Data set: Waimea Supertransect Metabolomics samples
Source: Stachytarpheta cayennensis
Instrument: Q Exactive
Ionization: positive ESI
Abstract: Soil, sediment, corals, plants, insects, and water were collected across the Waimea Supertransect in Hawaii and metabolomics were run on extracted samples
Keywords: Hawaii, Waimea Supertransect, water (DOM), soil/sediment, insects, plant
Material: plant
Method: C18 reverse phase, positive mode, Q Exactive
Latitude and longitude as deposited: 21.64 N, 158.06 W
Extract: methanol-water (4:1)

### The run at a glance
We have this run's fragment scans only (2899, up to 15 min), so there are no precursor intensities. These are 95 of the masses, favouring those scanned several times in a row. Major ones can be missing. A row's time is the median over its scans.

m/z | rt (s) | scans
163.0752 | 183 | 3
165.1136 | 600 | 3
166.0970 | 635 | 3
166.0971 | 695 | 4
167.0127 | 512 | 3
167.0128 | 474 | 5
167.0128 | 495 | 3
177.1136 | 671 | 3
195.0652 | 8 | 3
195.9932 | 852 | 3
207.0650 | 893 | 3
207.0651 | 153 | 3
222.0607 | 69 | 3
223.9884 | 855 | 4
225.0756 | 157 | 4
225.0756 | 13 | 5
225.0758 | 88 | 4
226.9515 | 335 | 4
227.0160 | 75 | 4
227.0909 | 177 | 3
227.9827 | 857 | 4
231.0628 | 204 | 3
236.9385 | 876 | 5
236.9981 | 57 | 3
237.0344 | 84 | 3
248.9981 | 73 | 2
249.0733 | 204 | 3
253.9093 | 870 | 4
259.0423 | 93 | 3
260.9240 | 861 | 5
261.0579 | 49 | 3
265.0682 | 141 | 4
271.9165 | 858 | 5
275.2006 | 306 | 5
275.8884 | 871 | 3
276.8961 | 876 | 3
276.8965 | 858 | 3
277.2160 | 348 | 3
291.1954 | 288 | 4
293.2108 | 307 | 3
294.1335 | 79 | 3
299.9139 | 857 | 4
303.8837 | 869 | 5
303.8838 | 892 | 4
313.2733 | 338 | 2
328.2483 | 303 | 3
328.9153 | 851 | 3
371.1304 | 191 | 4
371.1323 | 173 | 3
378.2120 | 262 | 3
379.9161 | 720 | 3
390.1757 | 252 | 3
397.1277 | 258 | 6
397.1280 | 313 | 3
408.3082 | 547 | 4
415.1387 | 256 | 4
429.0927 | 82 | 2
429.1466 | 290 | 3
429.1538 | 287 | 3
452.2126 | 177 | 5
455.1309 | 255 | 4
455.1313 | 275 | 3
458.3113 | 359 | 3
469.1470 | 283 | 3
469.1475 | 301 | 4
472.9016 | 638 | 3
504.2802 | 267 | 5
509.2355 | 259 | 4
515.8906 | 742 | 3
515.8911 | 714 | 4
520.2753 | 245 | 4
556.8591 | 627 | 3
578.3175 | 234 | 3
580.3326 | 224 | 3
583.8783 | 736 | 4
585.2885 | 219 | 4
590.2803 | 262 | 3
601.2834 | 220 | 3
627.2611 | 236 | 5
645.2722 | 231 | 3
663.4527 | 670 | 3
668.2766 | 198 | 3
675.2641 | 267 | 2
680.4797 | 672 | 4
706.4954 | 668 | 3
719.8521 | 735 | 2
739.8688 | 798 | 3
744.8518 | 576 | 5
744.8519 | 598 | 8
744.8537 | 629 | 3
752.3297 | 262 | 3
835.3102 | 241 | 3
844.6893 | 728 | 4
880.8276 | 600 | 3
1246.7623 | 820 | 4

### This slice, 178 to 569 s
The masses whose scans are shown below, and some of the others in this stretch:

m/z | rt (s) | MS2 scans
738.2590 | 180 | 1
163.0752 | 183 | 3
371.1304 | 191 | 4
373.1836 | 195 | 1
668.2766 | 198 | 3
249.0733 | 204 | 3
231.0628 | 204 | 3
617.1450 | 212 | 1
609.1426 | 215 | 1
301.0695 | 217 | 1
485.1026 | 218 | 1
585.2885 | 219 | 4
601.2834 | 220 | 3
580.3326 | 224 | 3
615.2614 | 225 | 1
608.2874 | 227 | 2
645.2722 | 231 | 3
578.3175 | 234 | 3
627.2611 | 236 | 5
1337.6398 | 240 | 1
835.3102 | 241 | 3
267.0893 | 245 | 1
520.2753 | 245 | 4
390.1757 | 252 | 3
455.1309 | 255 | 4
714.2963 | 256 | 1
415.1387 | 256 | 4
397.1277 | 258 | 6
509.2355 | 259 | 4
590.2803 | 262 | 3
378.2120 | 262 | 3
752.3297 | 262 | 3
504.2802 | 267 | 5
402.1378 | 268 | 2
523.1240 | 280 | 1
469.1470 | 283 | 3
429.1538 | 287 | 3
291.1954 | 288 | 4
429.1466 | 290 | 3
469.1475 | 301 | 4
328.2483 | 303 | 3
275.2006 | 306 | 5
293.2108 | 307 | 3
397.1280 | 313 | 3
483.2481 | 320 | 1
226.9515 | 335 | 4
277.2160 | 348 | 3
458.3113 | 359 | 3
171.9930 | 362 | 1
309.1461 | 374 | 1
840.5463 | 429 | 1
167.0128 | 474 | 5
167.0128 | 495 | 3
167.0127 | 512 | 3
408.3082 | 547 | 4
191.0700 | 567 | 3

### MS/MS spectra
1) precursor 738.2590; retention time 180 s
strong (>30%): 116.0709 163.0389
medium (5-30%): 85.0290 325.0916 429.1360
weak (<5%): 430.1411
C34H44NO17+; most likely C34H43NO17 as [M+H]+. No structure assigned. Estimated probability 0.71.
Fragment ions:
- 85.0290 C4H5O2+
- 116.0709 C5H10NO2+
- 163.0389 C9H7O3+
- 325.0916 C15H17O8+

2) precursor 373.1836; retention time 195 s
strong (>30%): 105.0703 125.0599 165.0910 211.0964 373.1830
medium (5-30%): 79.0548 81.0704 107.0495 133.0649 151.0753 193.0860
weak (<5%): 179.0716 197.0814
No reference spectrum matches. No confident formula. By mass alone: 125.0599 C7H9O2+, 107.0495 C7H7O+, 105.0703 C8H9+, 81.0704 C6H9+, 79.0548 C6H7+.

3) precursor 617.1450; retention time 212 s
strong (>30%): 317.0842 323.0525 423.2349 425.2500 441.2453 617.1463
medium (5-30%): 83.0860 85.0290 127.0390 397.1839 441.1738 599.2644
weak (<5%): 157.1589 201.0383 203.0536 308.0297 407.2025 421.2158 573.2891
Ion formula probably C27H30NaO15+. This ion alone may not settle the call.

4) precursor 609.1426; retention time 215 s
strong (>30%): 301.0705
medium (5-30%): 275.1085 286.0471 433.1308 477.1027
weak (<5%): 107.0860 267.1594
C27H29O16+; most likely C27H28O16 as [M+H]+. No structure assigned. Estimated probability 0.89.
Fragment ions:
- 107.0860 C8H11+
- 267.1594 C15H23O4+
- 286.0471 C15H10O6+•
- 301.0705 C16H13O6+
- 477.1027 C22H21O12+ loss of C5H8O4

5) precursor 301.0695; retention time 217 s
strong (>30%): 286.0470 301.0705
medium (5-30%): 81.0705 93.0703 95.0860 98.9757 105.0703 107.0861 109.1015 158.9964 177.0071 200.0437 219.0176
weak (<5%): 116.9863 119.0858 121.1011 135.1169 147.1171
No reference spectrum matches. No confident formula. By mass alone: 119.0858 C9H11+, 107.0861 C8H11+, 105.0703 C8H9+, 95.0860 C7H11+, 93.0703 C7H9+, 81.0705 C6H9+.

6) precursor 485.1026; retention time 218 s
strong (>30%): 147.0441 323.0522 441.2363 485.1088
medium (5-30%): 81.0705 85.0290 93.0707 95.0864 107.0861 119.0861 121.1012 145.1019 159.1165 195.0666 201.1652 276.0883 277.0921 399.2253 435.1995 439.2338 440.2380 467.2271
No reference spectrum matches. No confident formula. By mass alone: 145.1019 C11H13+, 121.1012 C9H13+, 119.0861 C9H11+, 107.0861 C8H11+, 85.0290 C4H5O2+, 81.0705 C6H9+.

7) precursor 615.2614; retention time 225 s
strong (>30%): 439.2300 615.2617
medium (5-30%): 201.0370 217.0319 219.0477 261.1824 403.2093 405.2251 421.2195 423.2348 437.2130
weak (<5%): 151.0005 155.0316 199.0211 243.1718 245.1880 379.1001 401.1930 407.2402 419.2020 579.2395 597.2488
C27H44NaO14+; most likely C27H44O14 as [M+Na]+. No structure assigned. This ion alone may not settle the call. Estimated probability 0.88.
Fragment ions:
- 151.0005 C5H4NaO4+
- 155.0316 C5H8NaO4+
- 199.0211 C6H8NaO6+
- 201.0370 C6H10NaO6+
- 217.0319 C6H10NaO7+
- 219.0477 C6H12NaO7+
- 243.1718 C15H24NaO+
- 245.1880 C15H26NaO+
- 261.1824 C15H26NaO2+
- 379.1001 C16H20NaO9+
- 401.1930 C21H30NaO6+
- 403.2093 C21H32NaO6+
- 405.2251 C21H34NaO6+
- 407.2402 C21H36NaO6+
- 421.2195 C21H34NaO7+ loss of C6H10O7
- 423.2348 C21H36NaO7+ loss of C6H8O7
- 439.2300 C21H36NaO8+ loss of C6H8O6
- 615.2617 C27H44NaO14+ precursor

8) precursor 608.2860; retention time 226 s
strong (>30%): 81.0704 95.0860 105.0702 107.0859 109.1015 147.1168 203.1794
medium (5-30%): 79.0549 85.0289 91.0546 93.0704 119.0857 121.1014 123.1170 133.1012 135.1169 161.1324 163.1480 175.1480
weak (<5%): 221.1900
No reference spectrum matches. Ranked ion formulas (unconfirmed): C34H42NO9+ 0.28. By mass alone: 163.1480 C12H19+, 161.1324 C12H17+, 147.1168 C11H15+, 135.1169 C10H15+, 133.1012 C10H13+, 123.1170 C9H15+, 121.1014 C9H13+, 119.0857 C9H11+, 109.1015 C8H13+, 107.0859 C8H11+, 105.0702 C8H9+, 95.0860 C7H11+, 93.0704 C7H9+, 91.0546 C7H7+, 85.0289 C4H5O2+, 81.0704 C6H9+, 79.0549 C6H7+.

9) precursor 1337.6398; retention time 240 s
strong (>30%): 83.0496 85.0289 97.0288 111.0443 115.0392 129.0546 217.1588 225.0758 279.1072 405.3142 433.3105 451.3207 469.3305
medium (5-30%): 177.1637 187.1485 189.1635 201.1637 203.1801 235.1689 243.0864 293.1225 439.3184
Ion formula C63H101O30+; adduct and structure open. Estimated probability 0.99.
Fragment ions:
- 83.0496 C5H7O+
- 85.0289 C4H5O2+
- 97.0288 C5H5O2+
- 111.0443 C6H7O2+
- 115.0392 C5H7O3+
- 129.0546 C6H9O3+
- 177.1637 C13H21+
- 187.1485 C14H19+
- 189.1635 C14H21+
- 201.1637 C15H21+
- 203.1801 C15H23+
- 217.1588 C15H21O+
- 225.0758 C11H13O5+
- 235.1689 C15H23O2+
- 243.0864 C11H15O6+
- 279.1072 C11H19O8+
- 433.3105 C30H41O2+
- 451.3207 C30H43O3+

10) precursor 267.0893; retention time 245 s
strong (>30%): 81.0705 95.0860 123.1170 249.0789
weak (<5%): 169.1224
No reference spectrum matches. Ranked ion formulas (unconfirmed): C10H19O6S+ 0.64; C13H16ClN2O2+ 0.30. Top candidate: [M+H]+ of C10H18O6S. If C10H19O6S+: assigned product ions: 249.0789 C10H17O5S+, 169.1224 C10H17O2+, 123.1170 C9H15+, 95.0860 C7H11+, 81.0705 C6H9+. Neutral losses: H2O to 249.0789.

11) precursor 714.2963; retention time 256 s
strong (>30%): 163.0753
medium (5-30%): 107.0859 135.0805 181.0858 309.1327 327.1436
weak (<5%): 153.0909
Ion formula probably C33H48NO16+. Estimated probability 0.61.
Fragment ions:
- 107.0859 C8H11+
- 135.0805 C9H11O+
- 153.0909 C9H13O2+
- 163.0753 C10H11O2+
- 181.0858 C10H13O3+
- 327.1436 C16H23O7+

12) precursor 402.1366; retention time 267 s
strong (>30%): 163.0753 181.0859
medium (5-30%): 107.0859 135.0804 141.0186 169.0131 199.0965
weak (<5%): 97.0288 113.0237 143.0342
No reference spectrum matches. Ranked ion formulas (unconfirmed): C21H24NO5S+ 0.79. Top candidate: [M+H]+ of C21H23NO5S. If C21H24NO5S+: assigned ions: 199.0965 C10H15O4+, 181.0859 C10H13O3+, 169.0131 C7H5O5+, 163.0753 C10H11O2+, 143.0342 C6H7O4+, 141.0186 C6H5O4+, 135.0804 C9H11O+, 113.0237 C5H5O3+, 107.0859 C8H11+, 97.0288 C5H5O2+.

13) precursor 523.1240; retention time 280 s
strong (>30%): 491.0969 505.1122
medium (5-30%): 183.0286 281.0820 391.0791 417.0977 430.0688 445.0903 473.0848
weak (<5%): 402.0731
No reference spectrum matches. No confident formula.

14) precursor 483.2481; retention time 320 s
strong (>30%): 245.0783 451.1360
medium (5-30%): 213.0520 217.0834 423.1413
Ion formula probably C23H41NaO7P+. This ion alone may not settle the call. Estimated probability 0.83.

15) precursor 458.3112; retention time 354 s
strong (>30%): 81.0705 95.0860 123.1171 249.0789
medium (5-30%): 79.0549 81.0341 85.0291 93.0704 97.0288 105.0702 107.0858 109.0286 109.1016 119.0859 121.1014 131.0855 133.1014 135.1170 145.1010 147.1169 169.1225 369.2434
C24H44NO7+; most likely C24H40O7 as [M+NH4]+. No structure assigned. Estimated probability 0.91.
Fragment ions:
- 79.0549 C6H7+
- 81.0341 C5H5O+
- 81.0705 C6H9+
- 85.0291 C4H5O2+
- 93.0704 C7H9+
- 95.0860 C7H11+
- 97.0288 C5H5O2+
- 105.0702 C8H9+
- 107.0858 C8H11+
- 109.0286 C6H5O2+
- 109.1016 C8H13+
- 119.0859 C9H11+
- 121.1014 C9H13+
- 123.1171 C9H15+
- 131.0855 C10H11+
- 133.1014 C10H13+
- 135.1170 C10H15+
- 145.1010 C11H13+
- 147.1169 C11H15+
- 169.1225 C10H17O2+
- 369.2434 C24H33O3+

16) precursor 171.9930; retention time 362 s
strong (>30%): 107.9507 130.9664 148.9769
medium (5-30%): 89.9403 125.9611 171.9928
Reads as inorganic or metal-containing ion. Estimated probability 0.80.

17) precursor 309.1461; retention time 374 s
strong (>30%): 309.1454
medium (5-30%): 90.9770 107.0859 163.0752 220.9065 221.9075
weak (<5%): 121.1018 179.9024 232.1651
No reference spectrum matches. No confident formula. By mass alone: 121.1018 C9H13+, 107.0859 C8H11+.

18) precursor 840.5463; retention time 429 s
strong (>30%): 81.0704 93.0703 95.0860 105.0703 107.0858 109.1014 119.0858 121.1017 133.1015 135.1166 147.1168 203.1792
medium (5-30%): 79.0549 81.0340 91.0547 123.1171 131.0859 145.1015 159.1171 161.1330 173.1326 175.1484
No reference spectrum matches. No confident formula. By mass alone: 173.1326 C13H17+, 161.1330 C12H17+, 159.1171 C12H15+, 147.1168 C11H15+, 145.1015 C11H13+, 135.1166 C10H15+, 133.1015 C10H13+, 131.0859 C10H11+, 123.1171 C9H15+, 121.1017 C9H13+, 119.0858 C9H11+, 109.1014 C8H13+, 107.0858 C8H11+, 105.0703 C8H9+, 95.0860 C7H11+, 93.0703 C7H9+, 91.0547 C7H7+, 81.0704 C6H9+, 81.0340 C5H5O+, 79.0549 C6H7+. Possible markers: 91.0547 (benzyl or tropylium).

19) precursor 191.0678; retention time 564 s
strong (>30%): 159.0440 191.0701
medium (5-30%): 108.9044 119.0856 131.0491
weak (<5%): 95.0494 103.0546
C11H11O3+; most likely C11H10O3 as [M+H]+. No structure assigned. Estimated probability 0.88.
Fragment ions:
- 95.0494 C6H7O+ loss of C5H4O2
- 103.0546 C8H7+ loss of C3H4O3
- 119.0856 C9H11+ loss of C2O3
- 131.0491 C9H7O+ loss of C2H4O2
- 159.0440 C10H7O2+ loss of CH4O
- 191.0701 C11H11O3+ precursor

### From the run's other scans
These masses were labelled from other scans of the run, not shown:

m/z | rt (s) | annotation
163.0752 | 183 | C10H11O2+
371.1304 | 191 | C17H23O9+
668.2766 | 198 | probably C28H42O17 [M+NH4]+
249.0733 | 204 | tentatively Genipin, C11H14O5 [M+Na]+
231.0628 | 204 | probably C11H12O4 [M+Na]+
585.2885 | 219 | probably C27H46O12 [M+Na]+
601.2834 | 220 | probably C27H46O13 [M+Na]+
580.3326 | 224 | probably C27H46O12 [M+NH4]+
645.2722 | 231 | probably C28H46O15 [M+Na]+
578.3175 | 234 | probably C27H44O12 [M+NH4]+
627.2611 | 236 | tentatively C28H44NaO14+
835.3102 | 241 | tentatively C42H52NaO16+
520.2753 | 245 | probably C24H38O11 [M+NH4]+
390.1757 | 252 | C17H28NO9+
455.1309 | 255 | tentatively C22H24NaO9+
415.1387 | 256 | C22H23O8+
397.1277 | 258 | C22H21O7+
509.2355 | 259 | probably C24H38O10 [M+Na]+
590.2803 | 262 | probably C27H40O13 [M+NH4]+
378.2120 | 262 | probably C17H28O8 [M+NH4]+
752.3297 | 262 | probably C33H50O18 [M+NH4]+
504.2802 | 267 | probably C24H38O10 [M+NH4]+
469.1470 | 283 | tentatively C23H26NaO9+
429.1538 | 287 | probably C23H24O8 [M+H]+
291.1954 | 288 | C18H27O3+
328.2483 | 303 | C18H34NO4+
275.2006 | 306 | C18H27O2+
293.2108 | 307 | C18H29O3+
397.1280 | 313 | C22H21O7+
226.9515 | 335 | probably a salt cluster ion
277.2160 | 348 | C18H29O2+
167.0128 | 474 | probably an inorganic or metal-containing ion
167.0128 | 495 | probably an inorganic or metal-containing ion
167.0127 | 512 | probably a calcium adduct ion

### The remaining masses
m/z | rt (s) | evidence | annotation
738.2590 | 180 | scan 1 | probably C34H43NO17 [M+H]+
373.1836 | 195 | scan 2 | unlabelled
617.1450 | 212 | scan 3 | tentatively C27H30NaO15+
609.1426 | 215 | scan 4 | probably C27H28O16 [M+H]+
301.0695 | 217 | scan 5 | unlabelled
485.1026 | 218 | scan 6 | unlabelled
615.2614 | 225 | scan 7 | probably C27H44O14 [M+Na]+
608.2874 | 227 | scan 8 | unlabelled
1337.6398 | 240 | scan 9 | C63H101O30+
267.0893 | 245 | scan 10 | unlabelled
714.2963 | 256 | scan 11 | tentatively C33H48NO16+
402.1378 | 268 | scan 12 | unlabelled
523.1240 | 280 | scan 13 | unlabelled
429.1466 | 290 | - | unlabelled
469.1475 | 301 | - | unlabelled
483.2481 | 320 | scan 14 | tentatively C23H41NaO7P+
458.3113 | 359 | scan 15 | probably C24H40O7 [M+NH4]+
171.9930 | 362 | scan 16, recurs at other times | probably an inorganic or metal-containing ion (perhaps background, or a peak's tail)
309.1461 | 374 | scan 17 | unlabelled
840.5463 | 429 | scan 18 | unlabelled
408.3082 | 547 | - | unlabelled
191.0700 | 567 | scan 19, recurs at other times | probably C11H10O3 [M+H]+ (perhaps background, or a peak's tail)